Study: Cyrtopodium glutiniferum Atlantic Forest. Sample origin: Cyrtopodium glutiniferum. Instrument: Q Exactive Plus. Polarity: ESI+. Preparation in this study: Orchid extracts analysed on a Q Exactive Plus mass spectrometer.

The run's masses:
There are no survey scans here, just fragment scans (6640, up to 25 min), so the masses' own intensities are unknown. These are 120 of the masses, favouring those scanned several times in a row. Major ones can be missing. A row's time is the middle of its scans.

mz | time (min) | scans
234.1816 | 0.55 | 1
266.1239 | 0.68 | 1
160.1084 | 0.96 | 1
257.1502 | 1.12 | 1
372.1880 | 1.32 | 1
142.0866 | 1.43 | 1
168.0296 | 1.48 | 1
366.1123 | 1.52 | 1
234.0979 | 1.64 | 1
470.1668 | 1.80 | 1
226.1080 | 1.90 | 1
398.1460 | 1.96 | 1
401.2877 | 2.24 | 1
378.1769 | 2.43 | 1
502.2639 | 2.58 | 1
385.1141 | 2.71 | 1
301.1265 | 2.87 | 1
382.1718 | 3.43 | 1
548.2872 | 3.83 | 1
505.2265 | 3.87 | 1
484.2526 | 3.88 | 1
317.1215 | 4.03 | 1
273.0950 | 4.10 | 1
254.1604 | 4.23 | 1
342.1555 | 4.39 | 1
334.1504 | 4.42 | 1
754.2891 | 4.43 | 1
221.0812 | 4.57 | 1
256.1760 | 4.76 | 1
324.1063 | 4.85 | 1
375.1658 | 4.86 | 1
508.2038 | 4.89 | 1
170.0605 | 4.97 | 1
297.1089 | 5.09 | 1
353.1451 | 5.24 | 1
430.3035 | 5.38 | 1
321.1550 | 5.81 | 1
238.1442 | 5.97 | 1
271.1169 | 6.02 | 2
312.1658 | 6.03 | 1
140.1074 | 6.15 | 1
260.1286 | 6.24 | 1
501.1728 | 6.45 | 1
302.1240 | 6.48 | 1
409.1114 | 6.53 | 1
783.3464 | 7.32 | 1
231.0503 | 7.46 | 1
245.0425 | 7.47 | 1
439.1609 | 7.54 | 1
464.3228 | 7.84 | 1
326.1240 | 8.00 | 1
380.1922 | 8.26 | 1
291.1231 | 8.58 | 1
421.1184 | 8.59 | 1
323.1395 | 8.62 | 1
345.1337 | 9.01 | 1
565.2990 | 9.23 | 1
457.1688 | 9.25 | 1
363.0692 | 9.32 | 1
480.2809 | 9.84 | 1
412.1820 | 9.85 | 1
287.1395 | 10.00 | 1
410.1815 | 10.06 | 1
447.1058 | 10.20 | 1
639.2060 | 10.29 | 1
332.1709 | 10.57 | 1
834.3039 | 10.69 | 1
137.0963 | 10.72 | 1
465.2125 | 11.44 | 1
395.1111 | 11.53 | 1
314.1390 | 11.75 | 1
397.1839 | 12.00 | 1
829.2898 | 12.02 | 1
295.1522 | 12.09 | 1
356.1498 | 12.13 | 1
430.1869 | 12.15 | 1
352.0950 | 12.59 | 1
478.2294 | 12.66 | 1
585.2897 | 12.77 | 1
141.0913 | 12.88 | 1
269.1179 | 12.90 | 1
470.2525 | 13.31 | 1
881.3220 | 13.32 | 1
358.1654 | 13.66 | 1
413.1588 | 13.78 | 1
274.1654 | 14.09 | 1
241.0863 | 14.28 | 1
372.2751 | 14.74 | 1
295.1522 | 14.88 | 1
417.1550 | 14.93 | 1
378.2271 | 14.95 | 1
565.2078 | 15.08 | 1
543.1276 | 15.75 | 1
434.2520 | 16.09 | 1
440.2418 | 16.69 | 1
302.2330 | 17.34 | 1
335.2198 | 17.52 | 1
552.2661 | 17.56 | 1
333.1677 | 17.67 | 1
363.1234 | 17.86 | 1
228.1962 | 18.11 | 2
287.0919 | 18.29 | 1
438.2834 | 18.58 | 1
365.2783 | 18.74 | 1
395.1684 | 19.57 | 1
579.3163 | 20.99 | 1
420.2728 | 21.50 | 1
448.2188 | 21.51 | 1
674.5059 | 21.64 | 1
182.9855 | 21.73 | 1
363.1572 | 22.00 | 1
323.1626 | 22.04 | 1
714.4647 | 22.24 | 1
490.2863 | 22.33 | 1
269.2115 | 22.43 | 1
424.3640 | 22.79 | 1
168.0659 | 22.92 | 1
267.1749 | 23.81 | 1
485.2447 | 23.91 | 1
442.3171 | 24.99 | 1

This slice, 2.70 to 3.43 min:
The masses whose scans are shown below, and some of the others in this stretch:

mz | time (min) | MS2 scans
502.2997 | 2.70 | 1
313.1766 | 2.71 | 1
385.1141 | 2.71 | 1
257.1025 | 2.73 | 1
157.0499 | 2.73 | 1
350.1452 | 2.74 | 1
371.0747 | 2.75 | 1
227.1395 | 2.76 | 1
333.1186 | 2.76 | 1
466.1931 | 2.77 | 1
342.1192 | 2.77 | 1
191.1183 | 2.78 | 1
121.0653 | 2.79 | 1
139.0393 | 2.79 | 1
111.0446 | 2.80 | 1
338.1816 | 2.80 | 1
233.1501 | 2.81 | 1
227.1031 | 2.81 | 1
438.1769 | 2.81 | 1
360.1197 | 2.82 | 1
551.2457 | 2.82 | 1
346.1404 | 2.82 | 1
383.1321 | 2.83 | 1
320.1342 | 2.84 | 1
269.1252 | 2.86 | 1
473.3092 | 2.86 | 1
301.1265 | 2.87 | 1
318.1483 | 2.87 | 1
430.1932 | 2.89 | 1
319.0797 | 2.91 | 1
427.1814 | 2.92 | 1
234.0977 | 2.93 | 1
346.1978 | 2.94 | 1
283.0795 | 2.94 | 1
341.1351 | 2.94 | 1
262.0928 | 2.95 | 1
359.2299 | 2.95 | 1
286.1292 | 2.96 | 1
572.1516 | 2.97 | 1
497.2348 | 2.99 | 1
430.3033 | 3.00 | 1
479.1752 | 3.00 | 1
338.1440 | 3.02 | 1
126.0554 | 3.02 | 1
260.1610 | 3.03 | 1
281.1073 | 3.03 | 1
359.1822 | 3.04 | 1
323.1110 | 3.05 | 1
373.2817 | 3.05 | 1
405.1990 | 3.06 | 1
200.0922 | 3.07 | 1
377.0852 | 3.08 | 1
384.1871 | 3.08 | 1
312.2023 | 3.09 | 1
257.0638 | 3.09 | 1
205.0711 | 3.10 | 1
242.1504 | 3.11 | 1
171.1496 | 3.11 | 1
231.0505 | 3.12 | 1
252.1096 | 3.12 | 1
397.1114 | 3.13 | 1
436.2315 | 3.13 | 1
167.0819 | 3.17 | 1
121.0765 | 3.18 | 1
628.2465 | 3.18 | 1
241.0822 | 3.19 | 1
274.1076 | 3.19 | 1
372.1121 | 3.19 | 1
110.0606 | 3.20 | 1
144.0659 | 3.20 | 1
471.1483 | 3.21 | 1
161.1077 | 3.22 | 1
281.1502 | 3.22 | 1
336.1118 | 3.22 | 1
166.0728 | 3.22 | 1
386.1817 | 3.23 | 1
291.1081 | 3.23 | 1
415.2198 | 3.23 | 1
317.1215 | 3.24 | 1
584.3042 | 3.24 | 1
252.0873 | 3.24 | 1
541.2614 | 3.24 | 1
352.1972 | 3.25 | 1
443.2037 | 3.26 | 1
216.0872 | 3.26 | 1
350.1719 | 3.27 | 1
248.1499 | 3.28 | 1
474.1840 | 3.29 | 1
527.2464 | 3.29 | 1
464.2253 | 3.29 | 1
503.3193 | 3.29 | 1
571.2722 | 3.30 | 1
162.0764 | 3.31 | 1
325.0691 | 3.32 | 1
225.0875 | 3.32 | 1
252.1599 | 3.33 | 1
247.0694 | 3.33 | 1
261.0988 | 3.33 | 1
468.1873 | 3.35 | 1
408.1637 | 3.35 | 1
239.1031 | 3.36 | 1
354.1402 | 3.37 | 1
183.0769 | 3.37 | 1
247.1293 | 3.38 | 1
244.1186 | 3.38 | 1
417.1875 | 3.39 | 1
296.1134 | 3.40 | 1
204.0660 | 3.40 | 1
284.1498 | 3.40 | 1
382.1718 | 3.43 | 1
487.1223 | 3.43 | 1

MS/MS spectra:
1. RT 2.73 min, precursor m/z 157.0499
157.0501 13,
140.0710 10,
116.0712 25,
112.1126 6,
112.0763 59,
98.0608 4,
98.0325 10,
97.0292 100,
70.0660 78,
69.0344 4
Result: Losses from the precursor: C2H4O2 to 97.0292. Small ions: 97.0292 C5H5O2+.

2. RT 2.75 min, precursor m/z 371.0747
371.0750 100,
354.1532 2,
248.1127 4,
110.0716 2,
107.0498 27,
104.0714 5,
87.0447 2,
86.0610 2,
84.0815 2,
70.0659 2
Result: Ion C14H20KO9+, likely [M+K]+ of C14H20O9; structure open. This ion alone may not settle the call.
Peaks:
- 371.0750 precursor
- 107.0498 C7H7O+
- 87.0447 C4H7O2+

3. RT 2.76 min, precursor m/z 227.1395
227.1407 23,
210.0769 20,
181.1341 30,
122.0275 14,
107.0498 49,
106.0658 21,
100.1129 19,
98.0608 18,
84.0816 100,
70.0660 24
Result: Ion C11H19N2O3+, likely [M+H]+ of C11H18N2O3; structure open.
Peaks:
- 227.1407 precursor
- 181.1341 C10H17N2O+ loss of CH2O2
- 107.0498 C7H7O+
- 106.0658 C7H8N+
- 100.1129 C6H14N+
- 98.0608 C5H8NO+
- 84.0816 C5H10N+
- 70.0660 C4H8N+

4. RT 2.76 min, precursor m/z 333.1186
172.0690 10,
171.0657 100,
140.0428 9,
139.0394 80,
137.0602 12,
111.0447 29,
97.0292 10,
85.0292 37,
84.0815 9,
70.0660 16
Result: Comes out with scan 2, and together they fit one molecule, C14H20O9, as [M+K]+ there and [M+H]+ here. That would make the ion C14H21O9+.
Peaks:
- 171.0657 C8H11O4+
- 139.0394 C7H7O3+
- 137.0602 C8H9O2+
- 111.0447 C6H7O2+
- 97.0292 C5H5O2+
- 85.0292 C4H5O2+

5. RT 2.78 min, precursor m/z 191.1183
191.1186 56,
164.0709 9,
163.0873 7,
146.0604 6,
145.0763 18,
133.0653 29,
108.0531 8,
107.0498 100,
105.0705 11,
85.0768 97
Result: The ion is C11H15N2O+.
Peaks:
- 191.1186 precursor
- 163.0873 C9H11N2O+ loss of C2H4
- 146.0604 C9H8NO+ loss of C2H7N
- 145.0763 C9H9N2+ loss of C2H6O
- 133.0653 C9H9O+ loss of C2H6N2
- 107.0498 C7H7O+ loss of C4H8N2
- 105.0705 C8H9+ loss of C3H6N2O
- 85.0768 C4H9N2+

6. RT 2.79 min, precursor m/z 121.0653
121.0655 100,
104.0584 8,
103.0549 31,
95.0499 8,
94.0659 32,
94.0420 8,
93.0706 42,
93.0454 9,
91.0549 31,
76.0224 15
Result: The ion is C8H9O+.
Peaks:
- 121.0655 precursor
- 103.0549 C8H7+ loss of H2O
- 95.0499 C6H7O+ loss of C2H2
- 94.0420 C6H6O+•
- 93.0706 C7H9+ loss of CO
- 91.0549 C7H7+ loss of CH2O

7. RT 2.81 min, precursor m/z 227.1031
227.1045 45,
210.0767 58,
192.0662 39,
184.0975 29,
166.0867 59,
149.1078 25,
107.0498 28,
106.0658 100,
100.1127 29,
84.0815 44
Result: Ion C10H15N2O4+, likely [M+H]+ of C10H14N2O4; structure open.
Structure candidates for C10H14N2O4 [M+H]+, most likely first:
- 9% Porphobilinogen, NCc1[nH]cc(CCC(=O)O)c1CC(=O)O
- 4% 5-amino-2-(furan-2-ylmethylamino)-5-oxopentanoic acid, NC(=O)CCC(NCc1ccco1)C(=O)O
- 87% other
Peaks:
- 227.1045 precursor
- 210.0767 C10H12NO4+ loss of NH3
- 192.0662 C10H10NO3+ loss of H2O + NH3
- 184.0975 C9H14NO3+ loss of HNCO
- 166.0867 C9H12NO2+ loss of CH3NO2
- 149.1078 C9H13N2+ loss of CH2O4
- 107.0498 C7H7O+
- 106.0658 C7H8N+
- 84.0815 C5H10N+

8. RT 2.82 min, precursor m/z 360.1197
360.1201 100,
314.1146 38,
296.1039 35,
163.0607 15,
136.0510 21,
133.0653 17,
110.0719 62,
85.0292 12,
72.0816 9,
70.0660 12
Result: Ion C17H18N3O6+, likely [M+H]+ of C17H17N3O6; structure open.
Peaks:
- 360.1201 precursor
- 314.1146 C16H16N3O4+ loss of CH2O2
- 296.1039 C16H14N3O3+ loss of CH2O2 + H2O
- 163.0607 C6H11O5+
- 136.0510 C6H6N3O+
- 133.0653 C9H9O+
- 110.0719 C5H8N3+
- 85.0292 C4H5O2+
- 72.0816 C4H10N+
- 70.0660 C4H8N+

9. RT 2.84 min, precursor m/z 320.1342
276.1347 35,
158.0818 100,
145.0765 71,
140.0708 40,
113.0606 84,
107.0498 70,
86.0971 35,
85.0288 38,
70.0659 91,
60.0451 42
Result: Best ion formula, uncertain: C13H22NO8+.
Peaks:
- 158.0818 C7H12NO3+
- 140.0708 C7H10NO2+
- 113.0606 C6H9O2+
- 107.0498 C7H7O+
- 86.0971 C5H12N+
- 85.0288 C4H5O2+
- 70.0659 C4H8N+
- 60.0451 C2H6NO+

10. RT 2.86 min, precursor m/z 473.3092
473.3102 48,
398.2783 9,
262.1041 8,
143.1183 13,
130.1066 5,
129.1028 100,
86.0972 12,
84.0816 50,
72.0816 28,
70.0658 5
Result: Ion C21H41N6O6+, likely [M+H]+ of C21H40N6O6; structure open.
Peaks:
- 473.3102 precursor
- 398.2783 C19H36N5O4+ loss of C2H5NO2
- 262.1041 C9H16N3O6+
- 143.1183 C7H15N2O+
- 129.1028 C6H13N2O+
- 86.0972 C5H12N+
- 84.0816 C5H10N+
- 72.0816 C4H10N+
- 70.0658 C4H8N+

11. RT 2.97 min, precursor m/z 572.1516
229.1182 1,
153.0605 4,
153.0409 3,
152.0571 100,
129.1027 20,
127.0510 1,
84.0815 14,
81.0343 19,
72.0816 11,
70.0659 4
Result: Best ion formula, uncertain: C20H27N7O11P+. Class: Pyrimidine nucleotides.
Peaks:
- 152.0571 C5H6N5O+
- 129.1027 C6H13N2O+
- 84.0815 C5H10N+
- 81.0343 C5H5O+
- 72.0816 C4H10N+

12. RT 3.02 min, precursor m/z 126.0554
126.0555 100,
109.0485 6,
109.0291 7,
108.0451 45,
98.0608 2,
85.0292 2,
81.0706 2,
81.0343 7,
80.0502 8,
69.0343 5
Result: The ion is C6H8NO2+.
Peaks:
- 126.0555 precursor
- 109.0291 C6H5O2+ loss of NH3
- 108.0451 C6H6NO+ loss of H2O
- 98.0608 C5H8NO+ loss of CO
- 85.0292 C4H5O2+ loss of C2H3N
- 81.0343 C5H5O+ loss of CH3NO
- 80.0502 C5H6N+ loss of CH2O2
- 69.0343 C4H5O+ loss of C2H3NO

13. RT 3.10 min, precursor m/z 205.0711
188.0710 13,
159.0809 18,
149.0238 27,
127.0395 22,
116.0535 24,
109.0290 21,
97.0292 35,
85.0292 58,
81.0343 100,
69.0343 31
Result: The ion is C8H13O6+.
Peaks:
- 127.0395 C6H7O3+ loss of C2H6O3
- 109.0290 C6H5O2+
- 97.0292 C5H5O2+
- 85.0292 C4H5O2+
- 81.0343 C5H5O+
- 69.0343 C4H5O+

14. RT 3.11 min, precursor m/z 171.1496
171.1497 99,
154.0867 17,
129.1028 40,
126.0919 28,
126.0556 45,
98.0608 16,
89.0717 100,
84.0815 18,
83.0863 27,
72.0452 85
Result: Ion C9H19N2O+, likely [M+H]+ of C9H18N2O; structure open.
Structure candidates for C9H18N2O [M+H]+, most likely first:
- 19% 3-Cyclohexyl-1,1-dimethylurea, CN(C)C(=O)NC1CCCCC1
- 81% other
Peaks:
- 171.1497 precursor
- 129.1028 C6H13N2O+ loss of C3H6
- 126.0919 C7H12NO+ loss of C2H7N
- 98.0608 C5H8NO+ loss of C4H11N
- 89.0717 C3H9N2O+ loss of C6H10
- 84.0815 C5H10N+ loss of C4H9NO
- 83.0863 C6H11+ loss of C3H8N2O
- 72.0452 C3H6NO+ loss of C6H13N

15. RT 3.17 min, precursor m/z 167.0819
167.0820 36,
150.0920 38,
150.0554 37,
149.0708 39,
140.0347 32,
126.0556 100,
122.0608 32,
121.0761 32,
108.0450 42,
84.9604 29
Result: The ion is C8H11N2O2+.
Peaks:
- 167.0820 precursor
- 150.0554 C8H8NO2+ loss of NH3
- 149.0708 C8H9N2O+ loss of H2O
- 126.0556 C6H8NO2+ loss of C2H3N
- 122.0608 C7H8NO+ loss of CH3NO
- 121.0761 C7H9N2+ loss of CH2O2
- 108.0450 C6H6NO+ loss of C2H5NO

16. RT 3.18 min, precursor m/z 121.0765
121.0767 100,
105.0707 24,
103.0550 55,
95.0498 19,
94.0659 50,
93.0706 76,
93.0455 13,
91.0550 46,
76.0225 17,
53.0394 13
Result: Ion C7H9N2+, likely [M+H]+ of C7H8N2; structure open.

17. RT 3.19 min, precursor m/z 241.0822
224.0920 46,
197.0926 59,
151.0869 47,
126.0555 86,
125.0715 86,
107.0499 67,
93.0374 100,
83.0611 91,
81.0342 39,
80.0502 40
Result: The ion is C10H13N2O5+.
Peaks:
- 197.0926 C9H13N2O3+ loss of CO2
- 151.0869 C8H11N2O+ loss of C2H2O4
- 126.0555 C6H8NO2+
- 125.0715 C6H9N2O+
- 107.0499 C7H7O+
- 83.0611 C4H7N2+
- 81.0342 C5H5O+
- 80.0502 C5H6N+

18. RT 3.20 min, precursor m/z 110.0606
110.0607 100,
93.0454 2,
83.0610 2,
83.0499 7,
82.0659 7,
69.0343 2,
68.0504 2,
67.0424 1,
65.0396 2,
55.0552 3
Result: The ion is C6H8NO+.
Peaks:
- 110.0607 precursor
- 83.0499 C5H7O+ loss of HCN
- 82.0659 C5H8N+ loss of CO
- 69.0343 C4H5O+ loss of C2H3N
- 68.0504 C4H6N+ loss of C2H2O
- 65.0396 C5H5+ loss of CH3NO
- 55.0552 C4H7+ loss of C2HNO

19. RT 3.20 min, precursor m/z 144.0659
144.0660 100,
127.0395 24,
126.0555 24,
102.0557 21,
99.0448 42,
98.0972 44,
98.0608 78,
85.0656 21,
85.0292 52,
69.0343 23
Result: The ion is C6H10NO3+. Possibly formed in the source.
Peaks:
- 144.0660 precursor
- 127.0395 C6H7O3+ loss of NH3
- 126.0555 C6H8NO2+ loss of H2O
- 102.0557 C4H8NO2+ loss of C2H2O
- 99.0448 C5H7O2+ loss of CH3NO
- 98.0608 C5H8NO+ loss of CH2O2
- 85.0656 C5H9O+ loss of CHNO2
- 85.0292 C4H5O2+ loss of C2H5NO
- 69.0343 C4H5O+ loss of C2H5NO2

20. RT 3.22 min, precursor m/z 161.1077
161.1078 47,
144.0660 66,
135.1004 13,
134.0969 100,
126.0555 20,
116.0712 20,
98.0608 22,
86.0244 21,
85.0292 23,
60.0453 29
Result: Best ion formula, uncertain: C10H13N2+. Much of the strong signal is not assigned to this ion.

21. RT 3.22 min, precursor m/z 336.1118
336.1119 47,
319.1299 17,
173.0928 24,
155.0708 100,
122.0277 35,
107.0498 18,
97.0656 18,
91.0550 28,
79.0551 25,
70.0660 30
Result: Ion C13H22NO7S+, likely [M+H]+ of C13H21NO7S; structure open.
Peaks:
- 336.1119 precursor
- 155.0708 C8H11O3+
- 122.0277 C3H8NO2S+
- 107.0498 C7H7O+
- 97.0656 C6H9O+
- 91.0550 C7H7+
- 79.0551 C6H7+
- 70.0660 C4H8N+

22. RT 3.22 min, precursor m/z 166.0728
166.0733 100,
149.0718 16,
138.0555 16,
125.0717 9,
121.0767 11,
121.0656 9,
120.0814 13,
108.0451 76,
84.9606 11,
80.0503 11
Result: Ion C6H8N5O+, likely [M+H]+ of C6H7N5O; structure open.

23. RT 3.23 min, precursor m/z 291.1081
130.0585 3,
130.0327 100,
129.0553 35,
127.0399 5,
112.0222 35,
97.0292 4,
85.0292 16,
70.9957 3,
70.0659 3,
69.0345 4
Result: Best ion formula, uncertain: C12H19O8+. Much of the strong signal is not assigned to this ion.

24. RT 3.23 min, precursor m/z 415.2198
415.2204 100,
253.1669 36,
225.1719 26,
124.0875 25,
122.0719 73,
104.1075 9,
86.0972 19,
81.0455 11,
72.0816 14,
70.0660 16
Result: Losses from the precursor: C6H10O5 to 253.1669. Small ions: 124.0875 C6H10N3+, 122.0719 C6H8N3+, 104.1075 C5H14NO+, 86.0972 C5H12N+, 81.0455 C4H5N2+, 72.0816 C4H10N+. Ranked ion formulas (unconfirmed): C18H31N4O7+ 0.26.

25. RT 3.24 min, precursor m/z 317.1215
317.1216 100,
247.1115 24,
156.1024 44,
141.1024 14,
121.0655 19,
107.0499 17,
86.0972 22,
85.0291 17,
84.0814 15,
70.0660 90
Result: Small ions: 156.1024 C8H14NO2+, 121.0655 C8H9O+, 107.0499 C7H7O+, 86.0972 C5H12N+, 85.0291 C4H5O2+, 84.0814 C5H10N+.

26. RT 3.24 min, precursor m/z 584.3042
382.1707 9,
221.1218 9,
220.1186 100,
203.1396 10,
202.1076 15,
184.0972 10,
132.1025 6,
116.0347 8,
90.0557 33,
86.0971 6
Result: Small ions: 132.1025 C6H14NO2+, 116.0347 C4H6NO3+, 90.0557 C3H8NO2+, 86.0971 C5H12N+.

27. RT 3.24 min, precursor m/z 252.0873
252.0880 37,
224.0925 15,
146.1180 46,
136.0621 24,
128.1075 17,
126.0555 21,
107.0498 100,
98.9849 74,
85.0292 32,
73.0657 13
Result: Best ion formula, uncertain: C12H14NO5+.
Peaks:
- 252.0880 precursor
- 224.0925 C11H14NO4+ loss of CO
- 126.0555 C6H8NO2+
- 107.0498 C7H7O+
- 85.0292 C4H5O2+
- 73.0657 C4H9O+

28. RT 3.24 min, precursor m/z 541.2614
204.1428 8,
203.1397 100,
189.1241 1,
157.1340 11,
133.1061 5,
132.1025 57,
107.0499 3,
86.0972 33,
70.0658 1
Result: Ranked ion formulas (unconfirmed): C22H41N2O13+ 0.67. Under C22H41N2O13+: assigned product ions: 203.1397 C9H19N2O3+, 157.1340 C8H17N2O+, 132.1025 C6H14NO2+, 86.0972 C5H12N+.

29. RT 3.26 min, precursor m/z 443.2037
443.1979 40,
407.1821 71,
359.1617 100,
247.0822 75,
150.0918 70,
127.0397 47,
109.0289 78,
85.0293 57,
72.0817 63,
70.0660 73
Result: Best ion formula, uncertain: C20H31N2O9+.
Peaks:
- 407.1821 C20H27N2O7+ loss of 2 H2O
- 359.1617 C19H23N2O5+
- 247.0822 C10H15O7+
- 150.0918 C9H12NO+
- 127.0397 C6H7O3+
- 109.0289 C6H5O2+
- 85.0293 C4H5O2+
- 72.0817 C4H10N+
- 70.0660 C4H8N+

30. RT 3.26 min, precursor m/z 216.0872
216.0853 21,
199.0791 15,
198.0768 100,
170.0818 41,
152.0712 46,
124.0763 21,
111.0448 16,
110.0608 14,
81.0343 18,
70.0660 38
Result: [M+H]+ of C9H13NO5; best candidate, uncertain: Succinyl-L-proline, O=C(O)CCC(=O)N1CCCC1C(=O)O.
Structure candidates for C9H13NO5 [M+H]+, most likely first:
- 62% Succinyl-L-proline, O=C(O)CCC(=O)N1CCCC1C(=O)O
- 38% other
Peaks:
- 216.0853 precursor
- 198.0768 C9H12NO4+ loss of H2O
- 170.0818 C8H12NO3+ loss of CH2O2
- 152.0712 C8H10NO2+ loss of CH2O2 + H2O
- 124.0763 C7H10NO+ loss of C2H4O4
- 111.0448 C6H7O2+
- 110.0608 C6H8NO+
- 81.0343 C5H5O+
- 70.0660 C4H8N+

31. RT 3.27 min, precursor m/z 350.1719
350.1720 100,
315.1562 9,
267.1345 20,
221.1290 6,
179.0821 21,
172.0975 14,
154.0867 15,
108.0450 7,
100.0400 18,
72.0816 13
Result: Ion C17H24N3O5+, likely [M+H]+ of C17H23N3O5; structure open. A better scan would help confirm this.
Peaks:
- 350.1720 precursor
- 267.1345 C13H19N2O4+ loss of C4H5NO
- 221.1290 C12H17N2O2+
- 179.0821 C9H11N2O2+
- 172.0975 C8H14NO3+
- 154.0867 C8H12NO2+
- 108.0450 C6H6NO+
- 100.0400 C4H6NO2+
- 72.0816 C4H10N+

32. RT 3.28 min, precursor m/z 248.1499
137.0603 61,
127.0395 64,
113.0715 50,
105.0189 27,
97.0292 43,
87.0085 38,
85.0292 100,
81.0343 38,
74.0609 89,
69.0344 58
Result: Ion C11H22NO5+, likely [M+H]+ of C11H21NO5; structure open.
Peaks:
- 137.0603 C8H9O2+
- 127.0395 C6H7O3+
- 105.0189 C3H5O4+
- 97.0292 C5H5O2+
- 87.0085 C3H3O3+
- 85.0292 C4H5O2+
- 81.0343 C5H5O+
- 74.0609 C3H8NO+
- 69.0344 C4H5O+

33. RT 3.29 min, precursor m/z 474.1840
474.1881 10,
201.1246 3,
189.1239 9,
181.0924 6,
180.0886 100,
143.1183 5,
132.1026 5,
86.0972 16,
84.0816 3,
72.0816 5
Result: Small ions: 132.1026 C6H14NO2+, 86.0972 C5H12N+.

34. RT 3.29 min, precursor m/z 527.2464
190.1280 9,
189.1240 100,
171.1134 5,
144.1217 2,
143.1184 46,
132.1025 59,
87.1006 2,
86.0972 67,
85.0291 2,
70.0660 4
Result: Small ions: 143.1184 C7H15N2O+, 132.1025 C6H14NO2+, 86.0972 C5H12N+.

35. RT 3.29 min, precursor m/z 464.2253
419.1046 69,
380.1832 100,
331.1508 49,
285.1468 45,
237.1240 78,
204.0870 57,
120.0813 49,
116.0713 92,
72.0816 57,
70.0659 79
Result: Ion C19H34N3O10+, likely [M+H]+ of C19H33N3O10; structure open.
Structure candidates for C19H33N3O10 [M+H]+, most likely first:
- 10% CC(C)C(NC(=O)C(CO)NCC(=O)C(O)C(O)C(O)CO)C(=O)N1CCCC1C(=O)O (in silico)
- 90% other
Peaks:
- 380.1832 C18H26N3O6+
- 331.1508 C14H23N2O7+
- 285.1468 C13H21N2O5+
- 237.1240 C12H17N2O3+
- 204.0870 C8H14NO5+
- 120.0813 C8H10N+
- 116.0713 C5H10NO2+
- 72.0816 C4H10N+
- 70.0659 C4H8N+

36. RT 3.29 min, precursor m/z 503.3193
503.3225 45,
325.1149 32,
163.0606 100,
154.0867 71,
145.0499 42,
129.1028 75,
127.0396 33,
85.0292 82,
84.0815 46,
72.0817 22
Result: Small ions: 154.0867 C8H12NO2+, 129.1028 C6H13N2O+, 127.0396 C6H7O3+, 85.0292 C4H5O2+, 84.0815 C5H10N+.

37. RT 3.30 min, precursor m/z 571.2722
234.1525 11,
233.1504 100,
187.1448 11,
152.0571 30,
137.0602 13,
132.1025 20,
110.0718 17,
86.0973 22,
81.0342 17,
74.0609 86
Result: Small ions: 132.1025 C6H14NO2+, 110.0718 C5H8N3+, 86.0973 C5H12N+, 81.0342 C5H5O+, 74.0609 C3H8NO+.

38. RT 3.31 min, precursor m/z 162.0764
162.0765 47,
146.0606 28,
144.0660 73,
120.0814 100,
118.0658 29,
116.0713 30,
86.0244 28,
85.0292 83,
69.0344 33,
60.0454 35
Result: The ion is C6H12NO4+.
Structure candidates, most likely first:
- 11% 2-amino-3,4,5,6-tetrahydroxyhexanal, NC(C=O)C(O)C(O)C(O)CO as [M+H-H2O]+
- 5% Glucosamine, NC1C(O)OC(CO)C(O)C1O as [M+H-H2O]+
- 3% 3-amino-2,3-dideoxy-scyllo-inosose, NC1CC(=O)C(O)C(O)C1O as [M+H]+
- 81% other
Peaks:
- 162.0765 precursor
- 144.0660 C6H10NO3+ loss of H2O
- 116.0713 C5H10NO2+ loss of CH2O2
- 86.0244 C3H4NO2+ loss of C3H8O2
- 85.0292 C4H5O2+ loss of C2H7NO2
- 69.0344 C4H5O+ loss of C2H7NO3
- 60.0454 C2H6NO+

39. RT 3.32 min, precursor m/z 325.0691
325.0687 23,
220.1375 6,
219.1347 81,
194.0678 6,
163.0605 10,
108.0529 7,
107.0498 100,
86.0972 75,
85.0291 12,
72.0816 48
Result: Small ions: 107.0498 C7H7O+, 86.0972 C5H12N+, 85.0291 C4H5O2+, 72.0816 C4H10N+.

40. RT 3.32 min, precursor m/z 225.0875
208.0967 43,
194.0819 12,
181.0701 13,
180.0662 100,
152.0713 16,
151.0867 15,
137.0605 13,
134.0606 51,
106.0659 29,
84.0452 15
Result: Ion C10H13N2O4+, likely [M+H]+ of C10H12N2O4; structure open.
Peaks:
- 180.0662 C9H10NO3+ loss of CH3NO
- 152.0713 C8H10NO2+ loss of C2H3NO2
- 151.0867 C8H11N2O+ loss of C2H2O3
- 137.0605 C8H9O2+ loss of C2H4N2O2
- 134.0606 C8H8NO+ loss of C2H5NO3
- 106.0659 C7H8N+
- 84.0452 C4H6NO+

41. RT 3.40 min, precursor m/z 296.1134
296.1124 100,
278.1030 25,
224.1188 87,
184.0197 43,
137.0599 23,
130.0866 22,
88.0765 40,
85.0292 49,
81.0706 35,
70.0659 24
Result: Losses from the precursor: H2O to 278.1030. Small ions: 130.0866 C6H12NO2+, 88.0765 C4H10NO+, 85.0292 C4H5O2+, 81.0706 C6H9+, 70.0659 C4H8N+.

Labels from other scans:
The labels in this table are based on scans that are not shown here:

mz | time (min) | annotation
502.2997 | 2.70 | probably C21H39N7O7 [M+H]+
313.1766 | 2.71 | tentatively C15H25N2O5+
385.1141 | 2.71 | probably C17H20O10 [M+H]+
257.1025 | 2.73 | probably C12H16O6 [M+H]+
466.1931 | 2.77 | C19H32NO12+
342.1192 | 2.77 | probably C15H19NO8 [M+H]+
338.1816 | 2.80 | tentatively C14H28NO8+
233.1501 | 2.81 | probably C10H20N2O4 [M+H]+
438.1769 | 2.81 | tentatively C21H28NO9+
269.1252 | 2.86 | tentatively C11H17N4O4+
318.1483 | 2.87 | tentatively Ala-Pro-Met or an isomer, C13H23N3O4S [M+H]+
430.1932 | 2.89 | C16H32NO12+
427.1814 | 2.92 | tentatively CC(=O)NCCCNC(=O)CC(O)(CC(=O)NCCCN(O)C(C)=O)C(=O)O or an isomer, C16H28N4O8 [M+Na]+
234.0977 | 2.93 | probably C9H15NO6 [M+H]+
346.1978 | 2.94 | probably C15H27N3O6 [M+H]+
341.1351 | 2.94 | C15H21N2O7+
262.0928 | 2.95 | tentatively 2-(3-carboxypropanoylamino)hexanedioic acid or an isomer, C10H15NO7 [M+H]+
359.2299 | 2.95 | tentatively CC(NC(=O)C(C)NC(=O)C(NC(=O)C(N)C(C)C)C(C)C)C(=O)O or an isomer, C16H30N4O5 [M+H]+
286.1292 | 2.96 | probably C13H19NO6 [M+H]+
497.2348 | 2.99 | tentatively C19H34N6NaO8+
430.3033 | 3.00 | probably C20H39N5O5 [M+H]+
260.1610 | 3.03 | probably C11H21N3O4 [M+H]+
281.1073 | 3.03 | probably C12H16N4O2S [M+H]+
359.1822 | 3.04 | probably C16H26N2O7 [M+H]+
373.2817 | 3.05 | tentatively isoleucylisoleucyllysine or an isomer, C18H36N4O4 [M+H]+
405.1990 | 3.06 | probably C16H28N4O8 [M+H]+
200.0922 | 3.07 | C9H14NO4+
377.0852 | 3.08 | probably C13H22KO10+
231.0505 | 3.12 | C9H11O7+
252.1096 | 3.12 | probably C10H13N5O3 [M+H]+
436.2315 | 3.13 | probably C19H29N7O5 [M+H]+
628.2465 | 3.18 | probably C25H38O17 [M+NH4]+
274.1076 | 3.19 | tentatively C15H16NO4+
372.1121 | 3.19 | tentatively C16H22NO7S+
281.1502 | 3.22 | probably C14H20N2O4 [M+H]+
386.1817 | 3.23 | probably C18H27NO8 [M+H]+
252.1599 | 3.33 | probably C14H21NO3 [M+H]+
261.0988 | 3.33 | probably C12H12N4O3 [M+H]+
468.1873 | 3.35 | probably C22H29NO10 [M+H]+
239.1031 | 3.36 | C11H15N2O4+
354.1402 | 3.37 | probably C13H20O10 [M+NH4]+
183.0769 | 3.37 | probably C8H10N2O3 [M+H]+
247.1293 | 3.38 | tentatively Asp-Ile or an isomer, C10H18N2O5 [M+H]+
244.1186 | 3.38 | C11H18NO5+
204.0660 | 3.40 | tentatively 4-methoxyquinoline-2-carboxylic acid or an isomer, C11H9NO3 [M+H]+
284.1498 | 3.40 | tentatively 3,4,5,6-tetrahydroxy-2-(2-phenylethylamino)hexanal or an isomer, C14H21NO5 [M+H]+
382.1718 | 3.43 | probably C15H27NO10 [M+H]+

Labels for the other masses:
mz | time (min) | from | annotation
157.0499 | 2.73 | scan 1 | unknown
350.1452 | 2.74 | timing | probably [M+NH4]+ of the molecule that gives 333.1186 (C14H20O9)
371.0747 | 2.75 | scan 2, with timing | probably [M+K]+ of the molecule that gives 333.1186 (C14H20O9)
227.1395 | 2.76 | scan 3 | probably C11H18N2O3 [M+H]+
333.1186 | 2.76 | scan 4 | probably C14H20O9 [M+H]+
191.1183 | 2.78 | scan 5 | C11H15N2O+
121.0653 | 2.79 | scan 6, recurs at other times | C8H9O+ (perhaps background, or a peak's tail)
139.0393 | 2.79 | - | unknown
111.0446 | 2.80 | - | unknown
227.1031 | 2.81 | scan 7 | probably C10H14N2O4 [M+H]+
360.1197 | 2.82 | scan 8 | probably C17H17N3O6 [M+H]+
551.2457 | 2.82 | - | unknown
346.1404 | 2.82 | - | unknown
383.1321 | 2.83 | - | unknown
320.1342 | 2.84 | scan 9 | tentatively C13H22NO8+
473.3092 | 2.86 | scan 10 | probably C21H40N6O6 [M+H]+
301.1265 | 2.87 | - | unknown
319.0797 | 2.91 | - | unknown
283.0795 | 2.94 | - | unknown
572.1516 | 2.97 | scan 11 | tentatively C20H27N7O11P+
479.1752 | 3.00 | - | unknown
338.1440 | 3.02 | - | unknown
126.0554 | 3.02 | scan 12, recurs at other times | C6H8NO2+ (perhaps background, or a peak's tail)
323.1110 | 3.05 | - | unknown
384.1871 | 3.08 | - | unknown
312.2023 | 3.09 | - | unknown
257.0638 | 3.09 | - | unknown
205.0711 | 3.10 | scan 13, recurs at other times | C8H13O6+ (perhaps background, or a peak's tail)
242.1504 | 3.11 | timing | probably [M+H-H2O]+ of the molecule that gives 260.1610 (C11H21N3O4)
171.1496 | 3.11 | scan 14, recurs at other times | probably C9H18N2O [M+H]+ (perhaps background, or a peak's tail)
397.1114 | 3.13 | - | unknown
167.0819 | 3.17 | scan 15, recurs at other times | C8H11N2O2+ (perhaps background, or a peak's tail)
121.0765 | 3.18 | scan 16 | probably C7H8N2 [M+H]+
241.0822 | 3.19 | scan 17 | C10H13N2O5+
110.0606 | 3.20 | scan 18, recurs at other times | C6H8NO+ (perhaps background, or a peak's tail)
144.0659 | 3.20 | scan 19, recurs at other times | C6H10NO3+ (perhaps background, or a peak's tail)
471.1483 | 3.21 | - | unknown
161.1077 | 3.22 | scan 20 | tentatively C10H13N2+ (the spectrum may be mixed)
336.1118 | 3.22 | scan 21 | probably C13H21NO7S [M+H]+
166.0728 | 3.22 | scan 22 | probably C6H7N5O [M+H]+
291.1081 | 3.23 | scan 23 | tentatively C12H19O8+ (the spectrum may be mixed)
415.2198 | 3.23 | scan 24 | unknown
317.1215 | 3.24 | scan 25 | unknown
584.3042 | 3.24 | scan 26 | unknown
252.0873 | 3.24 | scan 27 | tentatively C12H14NO5+
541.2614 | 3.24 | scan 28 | unknown
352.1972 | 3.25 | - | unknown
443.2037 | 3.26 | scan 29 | tentatively C20H31N2O9+
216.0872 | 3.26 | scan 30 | tentatively Succinyl-L-proline, C9H13NO5 [M+H]+
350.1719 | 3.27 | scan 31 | probably C17H23N3O5 [M+H]+
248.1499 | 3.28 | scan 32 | probably C11H21NO5 [M+H]+
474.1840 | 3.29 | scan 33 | unknown
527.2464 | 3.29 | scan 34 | unknown
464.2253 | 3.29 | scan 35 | probably C19H33N3O10 [M+H]+
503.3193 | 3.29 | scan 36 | unknown
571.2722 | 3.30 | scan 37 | unknown
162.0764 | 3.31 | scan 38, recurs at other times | C6H12NO4+ (perhaps background, or a peak's tail)
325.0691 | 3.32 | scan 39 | unknown
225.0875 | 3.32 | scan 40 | probably C10H12N2O4 [M+H]+
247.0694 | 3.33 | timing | probably [M+Na]+ of the molecule that gives 225.0875 (C10H12N2O4)
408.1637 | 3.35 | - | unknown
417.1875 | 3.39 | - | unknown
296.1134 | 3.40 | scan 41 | unknown
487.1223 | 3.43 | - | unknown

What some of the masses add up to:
- At 2.76 min, 3 masses probably come from one molecule, C14H20O9: 333.1186 [M+H]+, 350.1452 [M+NH4]+ and 371.0747 [M+K]+.
- At 3.03 min, 2 masses probably come from one molecule, C11H21N3O4: 260.1610 [M+H]+ and 242.1504 [M+H-H2O]+.
- At 3.32 min, 2 masses probably come from one molecule, C10H12N2O4: 225.0875 [M+H]+ and 247.0694 [M+Na]+.